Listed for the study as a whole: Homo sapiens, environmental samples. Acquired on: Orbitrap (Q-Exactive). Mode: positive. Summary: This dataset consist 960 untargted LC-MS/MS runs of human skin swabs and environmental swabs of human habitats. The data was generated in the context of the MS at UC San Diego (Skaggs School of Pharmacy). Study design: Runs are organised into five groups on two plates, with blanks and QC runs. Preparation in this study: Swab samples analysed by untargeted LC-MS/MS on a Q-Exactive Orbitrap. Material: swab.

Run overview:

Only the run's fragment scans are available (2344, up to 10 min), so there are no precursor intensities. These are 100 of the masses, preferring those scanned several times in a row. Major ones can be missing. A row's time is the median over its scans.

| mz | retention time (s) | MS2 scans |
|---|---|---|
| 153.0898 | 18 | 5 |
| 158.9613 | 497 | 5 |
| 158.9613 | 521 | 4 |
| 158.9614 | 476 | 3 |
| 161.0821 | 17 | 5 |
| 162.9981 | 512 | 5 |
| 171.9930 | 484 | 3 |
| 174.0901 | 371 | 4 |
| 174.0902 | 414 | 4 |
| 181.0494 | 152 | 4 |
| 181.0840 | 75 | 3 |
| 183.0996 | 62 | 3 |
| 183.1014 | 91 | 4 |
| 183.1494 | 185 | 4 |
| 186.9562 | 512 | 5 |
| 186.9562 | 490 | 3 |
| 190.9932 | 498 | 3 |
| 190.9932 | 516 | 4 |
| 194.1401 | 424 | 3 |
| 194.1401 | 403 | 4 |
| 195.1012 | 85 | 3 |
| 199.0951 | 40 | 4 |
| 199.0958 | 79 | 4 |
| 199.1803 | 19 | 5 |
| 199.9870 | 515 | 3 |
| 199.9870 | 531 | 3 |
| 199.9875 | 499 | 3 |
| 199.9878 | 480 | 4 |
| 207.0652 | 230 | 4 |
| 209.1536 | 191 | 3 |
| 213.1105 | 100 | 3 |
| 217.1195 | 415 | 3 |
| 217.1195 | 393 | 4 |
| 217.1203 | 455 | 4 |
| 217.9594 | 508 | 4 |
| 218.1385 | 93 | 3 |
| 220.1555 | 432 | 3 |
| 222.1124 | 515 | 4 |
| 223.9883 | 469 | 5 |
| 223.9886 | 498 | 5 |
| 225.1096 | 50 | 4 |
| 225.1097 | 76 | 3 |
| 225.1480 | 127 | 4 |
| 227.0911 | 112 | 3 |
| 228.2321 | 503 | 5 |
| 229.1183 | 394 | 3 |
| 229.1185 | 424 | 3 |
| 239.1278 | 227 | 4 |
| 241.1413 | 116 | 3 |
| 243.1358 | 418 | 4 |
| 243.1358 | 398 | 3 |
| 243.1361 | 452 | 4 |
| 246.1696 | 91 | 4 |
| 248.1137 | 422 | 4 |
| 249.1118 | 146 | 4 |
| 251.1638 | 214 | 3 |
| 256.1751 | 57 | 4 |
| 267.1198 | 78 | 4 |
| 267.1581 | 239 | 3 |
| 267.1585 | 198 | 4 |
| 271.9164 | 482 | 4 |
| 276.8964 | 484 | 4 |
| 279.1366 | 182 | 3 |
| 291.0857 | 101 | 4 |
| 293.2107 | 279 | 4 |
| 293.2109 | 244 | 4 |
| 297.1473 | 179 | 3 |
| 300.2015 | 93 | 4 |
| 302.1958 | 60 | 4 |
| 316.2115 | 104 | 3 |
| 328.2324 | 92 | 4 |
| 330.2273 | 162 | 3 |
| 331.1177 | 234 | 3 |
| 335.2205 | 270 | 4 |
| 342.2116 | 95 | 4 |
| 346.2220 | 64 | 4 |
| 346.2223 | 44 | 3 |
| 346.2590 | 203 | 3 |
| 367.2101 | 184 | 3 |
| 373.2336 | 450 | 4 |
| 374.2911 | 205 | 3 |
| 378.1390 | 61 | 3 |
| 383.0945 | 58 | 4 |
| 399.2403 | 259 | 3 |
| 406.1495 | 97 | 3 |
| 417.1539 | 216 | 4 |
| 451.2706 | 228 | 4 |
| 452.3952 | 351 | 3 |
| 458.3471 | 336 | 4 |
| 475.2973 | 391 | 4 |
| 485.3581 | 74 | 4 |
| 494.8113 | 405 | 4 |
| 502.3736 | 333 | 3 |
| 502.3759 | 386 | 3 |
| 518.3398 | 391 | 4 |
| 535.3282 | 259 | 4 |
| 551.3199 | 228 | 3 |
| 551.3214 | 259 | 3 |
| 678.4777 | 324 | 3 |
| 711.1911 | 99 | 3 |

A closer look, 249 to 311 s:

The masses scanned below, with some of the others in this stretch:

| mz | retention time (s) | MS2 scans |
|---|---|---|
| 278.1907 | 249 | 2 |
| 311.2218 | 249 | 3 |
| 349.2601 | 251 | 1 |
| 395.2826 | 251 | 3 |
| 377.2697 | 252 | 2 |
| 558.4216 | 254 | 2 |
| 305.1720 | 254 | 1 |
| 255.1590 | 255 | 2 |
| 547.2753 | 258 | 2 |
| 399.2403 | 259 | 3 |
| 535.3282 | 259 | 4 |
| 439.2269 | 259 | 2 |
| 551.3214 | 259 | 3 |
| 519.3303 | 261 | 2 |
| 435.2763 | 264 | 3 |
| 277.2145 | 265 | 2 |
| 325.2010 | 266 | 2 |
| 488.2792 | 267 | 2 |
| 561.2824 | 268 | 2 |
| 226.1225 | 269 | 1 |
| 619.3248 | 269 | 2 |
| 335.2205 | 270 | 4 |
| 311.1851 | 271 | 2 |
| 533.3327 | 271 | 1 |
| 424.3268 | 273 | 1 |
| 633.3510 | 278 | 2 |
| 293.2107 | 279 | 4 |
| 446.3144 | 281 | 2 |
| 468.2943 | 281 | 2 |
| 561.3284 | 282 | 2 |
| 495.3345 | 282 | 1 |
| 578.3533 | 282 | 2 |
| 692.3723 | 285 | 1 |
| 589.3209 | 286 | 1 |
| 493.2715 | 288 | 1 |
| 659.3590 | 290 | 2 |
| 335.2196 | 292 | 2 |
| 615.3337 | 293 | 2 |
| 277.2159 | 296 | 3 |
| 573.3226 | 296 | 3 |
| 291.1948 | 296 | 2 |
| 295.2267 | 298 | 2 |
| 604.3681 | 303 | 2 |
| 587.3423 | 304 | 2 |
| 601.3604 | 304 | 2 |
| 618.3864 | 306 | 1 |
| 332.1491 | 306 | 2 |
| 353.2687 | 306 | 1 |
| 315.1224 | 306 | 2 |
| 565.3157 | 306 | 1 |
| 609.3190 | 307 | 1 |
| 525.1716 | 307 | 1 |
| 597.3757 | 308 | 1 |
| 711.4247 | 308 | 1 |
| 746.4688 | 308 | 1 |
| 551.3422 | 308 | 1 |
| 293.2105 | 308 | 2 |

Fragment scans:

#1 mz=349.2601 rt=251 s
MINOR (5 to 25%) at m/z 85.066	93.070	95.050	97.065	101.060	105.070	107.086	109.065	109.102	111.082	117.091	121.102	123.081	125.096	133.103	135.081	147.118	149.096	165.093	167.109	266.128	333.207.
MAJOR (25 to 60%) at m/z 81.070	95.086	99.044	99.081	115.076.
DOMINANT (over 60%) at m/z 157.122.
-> Formula candidates: C19H33N4O2+, score 0.08. Low-mass fragments fit 157.122 C9H17O2+, 149.096 C10H13O+, 121.102 C9H13+, 117.091 C6H13O2+, 115.076 C6H11O2+, 109.102 C8H13+, 109.065 C7H9O+, 107.086 C8H11+, 105.070 C8H9+, 101.060 C5H9O2+, 99.081 C6H11O+, 99.044 C5H7O2+, 97.065 C6H9O+, 95.086 C7H11+, 93.070 C7H9+, 81.070 C6H9+.

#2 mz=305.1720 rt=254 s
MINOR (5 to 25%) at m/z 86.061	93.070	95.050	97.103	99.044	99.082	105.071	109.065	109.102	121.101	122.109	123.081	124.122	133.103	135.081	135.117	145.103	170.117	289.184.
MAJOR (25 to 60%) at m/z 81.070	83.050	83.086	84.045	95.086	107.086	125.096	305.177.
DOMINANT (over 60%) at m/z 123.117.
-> Composition C16H26NaO4+; not identified further. This ion alone may not settle the call.
Peak assignments: 135.117: C10H15+; 123.117: C9H15+; 121.101: C9H13+; 109.102: C8H13+; 109.065: C7H9O+; 107.086: C8H11+; 99.044: C5H7O2+; 95.086: C7H11+; 93.070: C7H9+; 83.086: C6H11+; 83.050: C5H7O+; 81.070: C6H9+

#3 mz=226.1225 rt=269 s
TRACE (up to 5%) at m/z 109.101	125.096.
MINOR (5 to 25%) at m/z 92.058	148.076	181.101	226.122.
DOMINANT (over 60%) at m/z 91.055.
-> Composition C15H16NO+; not identified further.
Peak assignments: 226.122: C15H16NO+ precursor; 181.101: C14H13+ (CH3NO lost); 148.076: C9H10NO+ (C6H6 lost); 91.055: C7H7+

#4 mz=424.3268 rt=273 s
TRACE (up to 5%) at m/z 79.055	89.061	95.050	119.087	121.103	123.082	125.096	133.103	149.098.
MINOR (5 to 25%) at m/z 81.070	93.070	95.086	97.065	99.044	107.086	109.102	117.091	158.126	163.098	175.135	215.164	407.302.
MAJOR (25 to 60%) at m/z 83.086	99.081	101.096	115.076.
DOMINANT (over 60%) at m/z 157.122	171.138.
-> Likely formula C21H42O7 ([M+NH4]+, ion C21H46NO7+).
Peak assignments: 407.302: C21H43O7+ (NH3 lost); 215.164: C12H23O3+; 171.138: C10H19O2+; 157.122: C9H17O2+; 117.091: C6H13O2+; 115.076: C6H11O2+; 109.102: C8H13+; 107.086: C8H11+; 101.096: C6H13O+; 99.081: C6H11O+; 99.044: C5H7O2+; 97.065: C6H9O+; 95.086: C7H11+; 95.050: C6H7O+; 93.070: C7H9+; 83.086: C6H11+; 81.070: C6H9+
Candidates for C21H42O7 [M+NH4]+, with the chance of each: C=CCOCC(C)OCC(C)OCC(C)OCC(C)OCC(C)OCC(C)O 17%; C=CCOCCCOCCCOCCCOCCCOCCCOCCCO (in silico) 4%; other 79%

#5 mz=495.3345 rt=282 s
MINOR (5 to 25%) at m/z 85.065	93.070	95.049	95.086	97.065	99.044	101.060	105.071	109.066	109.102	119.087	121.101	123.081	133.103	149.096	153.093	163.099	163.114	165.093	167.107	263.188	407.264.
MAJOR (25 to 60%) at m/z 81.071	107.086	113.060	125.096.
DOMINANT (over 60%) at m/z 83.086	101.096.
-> Formula candidates: C25H51O7S+, score 0.28. Low-mass fragments fit 149.096 C10H13O+, 121.101 C9H13+, 113.060 C6H9O2+, 109.102 C8H13+, 107.086 C8H11+, 101.096 C6H13O+, 101.060 C5H9O2+, 99.044 C5H7O2+, 97.065 C6H9O+, 95.086 C7H11+, 95.049 C6H7O+, 93.070 C7H9+, 85.065 C5H9O+, 83.086 C6H11+, 81.071 C6H9+.

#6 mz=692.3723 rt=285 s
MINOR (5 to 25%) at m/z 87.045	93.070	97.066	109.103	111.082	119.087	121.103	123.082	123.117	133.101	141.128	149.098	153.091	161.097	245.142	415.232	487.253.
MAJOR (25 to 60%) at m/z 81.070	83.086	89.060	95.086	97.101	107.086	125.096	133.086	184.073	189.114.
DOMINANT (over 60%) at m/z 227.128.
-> Low-mass fragments fit 141.128 C9H17O+, 133.101 C10H13+, 133.086 C6H13O3+, 123.117 C9H15+, 107.086 C8H11+, 97.101 C7H13+, 95.086 C7H11+, 93.070 C7H9+, 89.060 C4H9O2+, 83.086 C6H11+, 81.070 C6H9+.

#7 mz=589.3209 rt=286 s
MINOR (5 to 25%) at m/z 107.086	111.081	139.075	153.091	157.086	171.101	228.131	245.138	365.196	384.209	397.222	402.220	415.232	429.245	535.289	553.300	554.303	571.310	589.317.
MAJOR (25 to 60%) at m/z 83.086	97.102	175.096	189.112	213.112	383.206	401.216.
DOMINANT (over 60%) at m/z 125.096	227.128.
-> Composition C29H49O12+; not identified further. Class: Glycerolipids.
Peak assignments: 589.317: C29H49O12+ precursor; 571.310: C29H47O11+ (H2O lost); 553.300: C29H45O10+ (2 H2O lost); 415.232: C21H35O8+; 401.216: C20H33O8+; 397.222: C21H33O7+; 383.206: C20H31O7+; 365.196: C20H29O6+; 245.138: C12H21O5+; 227.128: C12H19O4+; 213.112: C11H17O4+; 189.112: C9H17O4+; 175.096: C8H15O4+; 171.101: C9H15O3+; 157.086: C8H13O3+; 153.091: C9H13O2+; 139.075: C8H11O2+; 111.081: C7H11O+; 107.086: C8H11+; 97.102: C7H13+; 83.086: C6H11+

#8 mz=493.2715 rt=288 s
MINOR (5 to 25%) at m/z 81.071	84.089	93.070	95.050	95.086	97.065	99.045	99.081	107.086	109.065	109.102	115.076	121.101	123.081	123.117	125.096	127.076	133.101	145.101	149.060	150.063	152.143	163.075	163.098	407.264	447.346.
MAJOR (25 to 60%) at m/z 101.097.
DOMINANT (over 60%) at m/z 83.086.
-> Low-mass fragments fit 152.143 C10H18N+, 145.101 C11H13+, 133.101 C10H13+, 127.076 C7H11O2+, 123.117 C9H15+, 121.101 C9H13+, 115.076 C6H11O2+, 109.102 C8H13+, 109.065 C7H9O+, 107.086 C8H11+, 101.097 C6H13O+, 99.081 C6H11O+, 99.045 C5H7O2+, 97.065 C6H9O+, 95.086 C7H11+, 95.050 C6H7O+, 93.070 C7H9+, 83.086 C6H11+, 81.071 C6H9+.

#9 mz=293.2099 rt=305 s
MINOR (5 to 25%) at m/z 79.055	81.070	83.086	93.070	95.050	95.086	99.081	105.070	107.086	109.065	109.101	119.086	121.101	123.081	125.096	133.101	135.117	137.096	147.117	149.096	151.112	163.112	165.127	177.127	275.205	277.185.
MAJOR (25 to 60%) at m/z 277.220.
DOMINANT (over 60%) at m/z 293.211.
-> Composition C18H29O3+; not identified further. Class: Fatty Acyls.
Peak assignments: 293.211: C18H29O3+ precursor; 177.127: C12H17O+; 165.127: C11H17O+; 163.112: C11H15O+; 151.112: C10H15O+; 149.096: C10H13O+; 147.117: C11H15+; 137.096: C9H13O+; 135.117: C10H15+; 133.101: C10H13+; 121.101: C9H13+; 119.086: C9H11+; 109.101: C8H13+; 109.065: C7H9O+; 107.086: C8H11+; 105.070: C8H9+; 99.081: C6H11O+; 95.086: C7H11+; 95.050: C6H7O+; 93.070: C7H9+; 83.086: C6H11+; 81.070: C6H9+; 79.055: C6H7+

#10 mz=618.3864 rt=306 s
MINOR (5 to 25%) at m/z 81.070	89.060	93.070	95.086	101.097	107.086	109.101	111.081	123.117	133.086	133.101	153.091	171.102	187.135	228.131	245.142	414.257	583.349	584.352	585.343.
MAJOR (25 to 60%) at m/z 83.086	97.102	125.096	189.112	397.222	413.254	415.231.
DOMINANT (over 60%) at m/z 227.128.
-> Ion formula probably C31H56NO11+.
Peak assignments: 583.349: C31H51O10+ (H2O + NH3 lost); 413.254: C22H37O7+; 397.222: C21H33O7+; 245.142: C15H19NO2+•; 227.128: C12H19O4+; 189.112: C9H17O4+; 171.102: C9H15O3+; 153.091: C9H13O2+; 133.101: C10H13+; 133.086: C6H13O3+; 123.117: C9H15+; 111.081: C7H11O+; 109.101: C8H13+; 107.086: C8H11+; 101.097: C6H13O+; 97.102: C7H13+; 95.086: C7H11+; 93.070: C7H9+; 89.060: C4H9O2+; 83.086: C6H11+; 81.070: C6H9+

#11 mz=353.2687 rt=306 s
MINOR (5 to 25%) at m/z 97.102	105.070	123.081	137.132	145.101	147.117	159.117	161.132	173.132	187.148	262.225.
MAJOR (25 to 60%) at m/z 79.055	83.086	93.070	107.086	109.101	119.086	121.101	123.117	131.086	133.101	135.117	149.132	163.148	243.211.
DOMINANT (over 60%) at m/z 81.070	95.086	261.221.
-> Tentatively the lipid MG 18:3 (C21H36O4, [M+H]+).
Peak assignments: 261.221: C18H29O+ (C3H8O3 lost); 243.211: C18H27+; 187.148: C14H19+; 173.132: C13H17+; 163.148: C12H19+; 161.132: C12H17+; 159.117: C12H15+; 149.132: C11H17+; 147.117: C11H15+; 145.101: C11H13+; 137.132: C10H17+; 135.117: C10H15+; 133.101: C10H13+; 131.086: C10H11+; 123.117: C9H15+; 121.101: C9H13+; 119.086: C9H11+; 109.101: C8H13+; 107.086: C8H11+; 105.070: C8H9+; 97.102: C7H13+; 95.086: C7H11+; 93.070: C7H9+; 83.086: C6H11+; 81.070: C6H9+; 79.055: C6H7+

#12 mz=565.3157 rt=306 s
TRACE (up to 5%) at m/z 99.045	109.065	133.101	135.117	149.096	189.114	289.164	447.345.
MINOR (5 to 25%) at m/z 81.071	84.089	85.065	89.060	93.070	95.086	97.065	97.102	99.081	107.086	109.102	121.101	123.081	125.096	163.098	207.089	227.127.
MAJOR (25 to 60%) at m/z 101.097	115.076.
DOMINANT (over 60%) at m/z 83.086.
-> Ion formula probably C27H50O10P+. This scan alone may not settle the call.
Peak assignments: 227.127: C12H19O4+; 149.096: C10H13O+; 135.117: C10H15+; 133.101: C10H13+; 121.101: C9H13+; 115.076: C6H11O2+; 109.102: C8H13+; 109.065: C7H9O+; 107.086: C8H11+; 101.097: C6H13O+; 99.081: C6H11O+; 99.045: C5H7O2+; 97.102: C7H13+; 97.065: C6H9O+; 95.086: C7H11+; 93.070: C7H9+; 89.060: C4H9O2+; 85.065: C5H9O+; 83.086: C6H11+; 81.071: C6H9+
Candidates for C27H49O10P [M+H]+, with the chance of each: CCCCCCCCCc1ccc(OCCOCCOCCOCCOCCOCCOP(=O)(O)O)cc1 24%; CCCCCCCCCc1ccccc1OCCOCCOCCOCCOCCOCCOP(=O)(O)O 7%; other 69%

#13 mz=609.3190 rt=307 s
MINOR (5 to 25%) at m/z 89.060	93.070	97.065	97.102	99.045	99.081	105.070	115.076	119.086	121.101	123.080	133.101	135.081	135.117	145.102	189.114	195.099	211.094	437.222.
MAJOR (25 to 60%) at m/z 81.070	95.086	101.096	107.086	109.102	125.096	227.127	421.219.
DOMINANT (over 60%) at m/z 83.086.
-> Low-mass fragments fit 145.102 C11H13+, 135.117 C10H15+, 133.101 C10H13+, 121.101 C9H13+, 119.086 C9H11+, 115.076 C6H11O2+, 109.102 C8H13+, 107.086 C8H11+, 105.070 C8H9+, 101.096 C6H13O+, 99.081 C6H11O+, 99.045 C5H7O2+, 97.102 C7H13+, 97.065 C6H9O+, 95.086 C7H11+, 93.070 C7H9+, 89.060 C4H9O2+, 83.086 C6H11+, 81.070 C6H9+.

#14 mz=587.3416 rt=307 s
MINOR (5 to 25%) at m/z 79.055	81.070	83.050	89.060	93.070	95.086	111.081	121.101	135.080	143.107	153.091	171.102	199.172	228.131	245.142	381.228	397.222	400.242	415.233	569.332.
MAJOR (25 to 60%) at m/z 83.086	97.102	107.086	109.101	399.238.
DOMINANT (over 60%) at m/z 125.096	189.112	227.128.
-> Ion formula probably C30H51O11+.
Peak assignments: 569.332: C30H49O10+ (H2O lost); 415.233: C21H35O8+; 399.238: C21H35O7+; 397.222: C21H33O7+; 381.228: C21H33O6+; 227.128: C12H19O4+; 189.112: C9H17O4+; 171.102: C9H15O3+; 153.091: C9H13O2+; 143.107: C8H15O2+; 121.101: C9H13+; 111.081: C7H11O+; 109.101: C8H13+; 107.086: C8H11+; 97.102: C7H13+; 95.086: C7H11+; 93.070: C7H9+; 89.060: C4H9O2+; 83.086: C6H11+; 83.050: C5H7O+; 81.070: C6H9+; 79.055: C6H7+

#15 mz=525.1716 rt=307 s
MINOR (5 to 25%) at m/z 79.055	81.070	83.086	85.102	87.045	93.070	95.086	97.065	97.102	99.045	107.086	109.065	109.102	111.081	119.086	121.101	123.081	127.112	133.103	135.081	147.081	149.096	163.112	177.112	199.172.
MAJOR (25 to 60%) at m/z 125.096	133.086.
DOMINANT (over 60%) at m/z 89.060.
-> Ion formula probably C26H30NaO10+. This ion alone may not settle the call.
Peak assignments: 177.112: C8H17O4+; 163.112: C11H15O+; 149.096: C10H13O+; 147.081: C10H11O+; 133.086: C6H13O3+; 127.112: C8H15O+; 121.101: C9H13+; 119.086: C9H11+; 111.081: C7H11O+; 109.102: C8H13+; 109.065: C7H9O+; 107.086: C8H11+; 99.045: C5H7O2+; 97.102: C7H13+; 97.065: C6H9O+; 95.086: C7H11+; 93.070: C7H9+; 89.060: C4H9O2+; 87.045: C4H7O2+; 85.102: C6H13+; 83.086: C6H11+; 81.070: C6H9+; 79.055: C6H7+

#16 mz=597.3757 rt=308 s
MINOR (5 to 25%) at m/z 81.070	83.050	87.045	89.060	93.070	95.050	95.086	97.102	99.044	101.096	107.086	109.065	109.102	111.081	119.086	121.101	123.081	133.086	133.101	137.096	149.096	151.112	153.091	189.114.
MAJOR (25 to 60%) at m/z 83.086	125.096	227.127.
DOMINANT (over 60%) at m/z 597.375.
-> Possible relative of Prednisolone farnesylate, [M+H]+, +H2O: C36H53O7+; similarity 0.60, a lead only. Formula candidates: C29H58O10P+, score 0.49; C34H54NaO7+, score 0.37. Low-mass fragments fit 151.112 C10H15O+, 149.096 C10H13O+, 137.096 C9H13O+, 133.101 C10H13+, 133.086 C6H13O3+, 121.101 C9H13+, 119.086 C9H11+, 111.081 C7H11O+, 109.102 C8H13+, 109.065 C7H9O+, 107.086 C8H11+, 101.096 C6H13O+, 99.044 C5H7O2+, 97.102 C7H13+, 95.086 C7H11+, 95.050 C6H7O+, 93.070 C7H9+, 89.060 C4H9O2+, 87.045 C4H7O2+, 83.086 C6H11+, 83.050 C5H7O+, 81.070 C6H9+.

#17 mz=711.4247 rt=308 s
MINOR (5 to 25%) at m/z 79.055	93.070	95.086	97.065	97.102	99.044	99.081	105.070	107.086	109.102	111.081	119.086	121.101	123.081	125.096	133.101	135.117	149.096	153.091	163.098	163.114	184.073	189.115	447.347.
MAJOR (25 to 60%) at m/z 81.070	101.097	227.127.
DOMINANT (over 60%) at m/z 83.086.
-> Formula candidates: C45H59O7+, score 0.52. If right, neutral C45H58O7, [M+H]+. Under C45H59O7+: assigned product ions: 447.347 C28H47O4+, 227.127 C12H19O4+, 153.091 C9H13O2+, 149.096 C10H13O+, 135.117 C10H15+, 133.101 C10H13+, 121.101 C9H13+, 119.086 C9H11+, 111.081 C7H11O+, 109.102 C8H13+, 107.086 C8H11+, 105.070 C8H9+, 101.097 C6H13O+, 99.081 C6H11O+, 99.044 C5H7O2+, 97.102 C7H13+, 97.065 C6H9O+, 95.086 C7H11+, 93.070 C7H9+, 83.086 C6H11+, 81.070 C6H9+, 79.055 C6H7+.

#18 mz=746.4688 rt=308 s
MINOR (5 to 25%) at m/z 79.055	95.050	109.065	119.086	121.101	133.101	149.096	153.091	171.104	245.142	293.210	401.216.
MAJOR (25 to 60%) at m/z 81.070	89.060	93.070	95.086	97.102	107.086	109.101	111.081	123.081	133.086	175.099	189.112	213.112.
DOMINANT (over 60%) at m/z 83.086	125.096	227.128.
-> Formula candidates: C38H68NO13+, score 0.48. Low-mass fragments fit 149.096 C10H13O+, 133.101 C10H13+, 133.086 C6H13O3+, 121.101 C9H13+, 119.086 C9H11+, 111.081 C7H11O+, 109.101 C8H13+, 109.065 C7H9O+, 107.086 C8H11+, 97.102 C7H13+, 95.086 C7H11+, 95.050 C6H7O+, 93.070 C7H9+, 89.060 C4H9O2+, 83.086 C6H11+, 81.070 C6H9+, 79.055 C6H7+.

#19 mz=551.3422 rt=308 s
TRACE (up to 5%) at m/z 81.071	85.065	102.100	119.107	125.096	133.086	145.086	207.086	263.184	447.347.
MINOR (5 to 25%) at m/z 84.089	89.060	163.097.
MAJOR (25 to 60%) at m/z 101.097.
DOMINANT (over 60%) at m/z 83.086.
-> Composition C27H51O11+; not identified further. Class: Fatty Acyls.
Peak assignments: 207.086: C8H15O6+; 163.097: C7H15O4+; 133.086: C6H13O3+; 101.097: C6H13O+; 89.060: C4H9O2+; 85.065: C5H9O+; 83.086: C6H11+

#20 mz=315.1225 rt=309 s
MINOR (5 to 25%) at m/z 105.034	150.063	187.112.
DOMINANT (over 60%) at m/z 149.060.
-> Likely Diethylene glycol dibenzoate, O=C(OCCOCCOC(=O)c1ccccc1)c1ccccc1 or a close isomer (C18H18O5, [M+H]+).
Peak assignments: 187.112: C13H15O+; 149.060: C9H9O2+; 105.034: C7H5O+
Candidates for C18H18O5 [M+H]+, with the chance of each: Diethylene glycol dibenzoate, O=C(OCCOCCOC(=O)c1ccccc1)c1ccccc1 42%; other 58%

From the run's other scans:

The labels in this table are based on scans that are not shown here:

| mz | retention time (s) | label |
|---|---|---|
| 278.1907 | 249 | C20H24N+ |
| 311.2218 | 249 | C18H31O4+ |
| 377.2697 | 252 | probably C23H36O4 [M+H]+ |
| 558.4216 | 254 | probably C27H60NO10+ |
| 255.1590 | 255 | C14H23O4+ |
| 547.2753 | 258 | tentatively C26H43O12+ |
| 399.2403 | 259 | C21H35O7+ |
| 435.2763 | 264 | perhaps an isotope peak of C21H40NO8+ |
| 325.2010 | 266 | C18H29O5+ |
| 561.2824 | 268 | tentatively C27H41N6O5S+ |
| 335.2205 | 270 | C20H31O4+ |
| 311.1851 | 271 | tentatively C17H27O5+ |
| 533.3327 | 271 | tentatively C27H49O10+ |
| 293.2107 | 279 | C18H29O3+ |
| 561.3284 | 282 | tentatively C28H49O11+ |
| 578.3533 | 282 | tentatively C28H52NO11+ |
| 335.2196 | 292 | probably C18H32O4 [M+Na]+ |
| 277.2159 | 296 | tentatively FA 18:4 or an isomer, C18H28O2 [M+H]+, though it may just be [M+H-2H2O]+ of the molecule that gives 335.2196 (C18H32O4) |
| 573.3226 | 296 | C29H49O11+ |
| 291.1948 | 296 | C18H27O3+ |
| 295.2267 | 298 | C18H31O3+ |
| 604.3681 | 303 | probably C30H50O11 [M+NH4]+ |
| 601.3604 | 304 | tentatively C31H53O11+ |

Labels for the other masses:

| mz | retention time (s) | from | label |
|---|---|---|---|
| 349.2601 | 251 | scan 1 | not assigned |
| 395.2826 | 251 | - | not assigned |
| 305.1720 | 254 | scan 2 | probably C16H26NaO4+ |
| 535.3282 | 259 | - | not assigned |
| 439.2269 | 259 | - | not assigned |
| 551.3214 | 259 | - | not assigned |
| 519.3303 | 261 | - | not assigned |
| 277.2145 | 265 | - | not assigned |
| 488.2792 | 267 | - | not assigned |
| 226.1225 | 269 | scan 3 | C15H16NO+ |
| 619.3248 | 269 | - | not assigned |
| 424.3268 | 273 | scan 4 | probably C21H42O7 [M+NH4]+ |
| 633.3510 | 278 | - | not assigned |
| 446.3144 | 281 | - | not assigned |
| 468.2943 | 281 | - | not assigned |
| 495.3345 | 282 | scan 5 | not assigned |
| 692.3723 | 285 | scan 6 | not assigned |
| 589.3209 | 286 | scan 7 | C29H49O12+ |
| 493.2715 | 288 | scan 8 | not assigned |
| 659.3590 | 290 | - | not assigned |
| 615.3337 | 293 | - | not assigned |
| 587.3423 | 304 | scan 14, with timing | probably [M+H]+ of the molecule that gives 604.3681 (C30H50O11) |
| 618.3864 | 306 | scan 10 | tentatively C31H56NO11+ |
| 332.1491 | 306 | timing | probably [M+NH4]+ of the molecule that gives 315.1224 (likely Diethylene glycol dibenzoate or an isomer), usually a lab contaminant |
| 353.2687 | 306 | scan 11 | tentatively MG 18:3, C21H36O4 [M+H]+ |
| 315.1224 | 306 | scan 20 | likely Diethylene glycol dibenzoate or an isomer, C18H18O5 [M+H]+, usually a lab contaminant |
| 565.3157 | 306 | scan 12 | tentatively C27H50O10P+ |
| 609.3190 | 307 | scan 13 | not assigned |
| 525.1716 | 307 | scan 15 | tentatively C26H30NaO10+ |
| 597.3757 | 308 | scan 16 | not assigned |
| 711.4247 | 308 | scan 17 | not assigned |
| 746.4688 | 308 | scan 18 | not assigned |
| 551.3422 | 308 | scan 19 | C27H51O11+ |
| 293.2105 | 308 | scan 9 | C18H29O3+ |

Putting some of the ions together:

- At 303 s, 2 masses probably come from one molecule, C30H50O11: 604.3681 [M+NH4]+ and 587.3423 [M+H]+.
- At 306 s, 2 masses probably come from one molecule, likely Diethylene glycol dibenzoate or an isomer (C18H18O5), usually a lab contaminant: 315.1224 [M+H]+ and 332.1491 [M+NH4]+.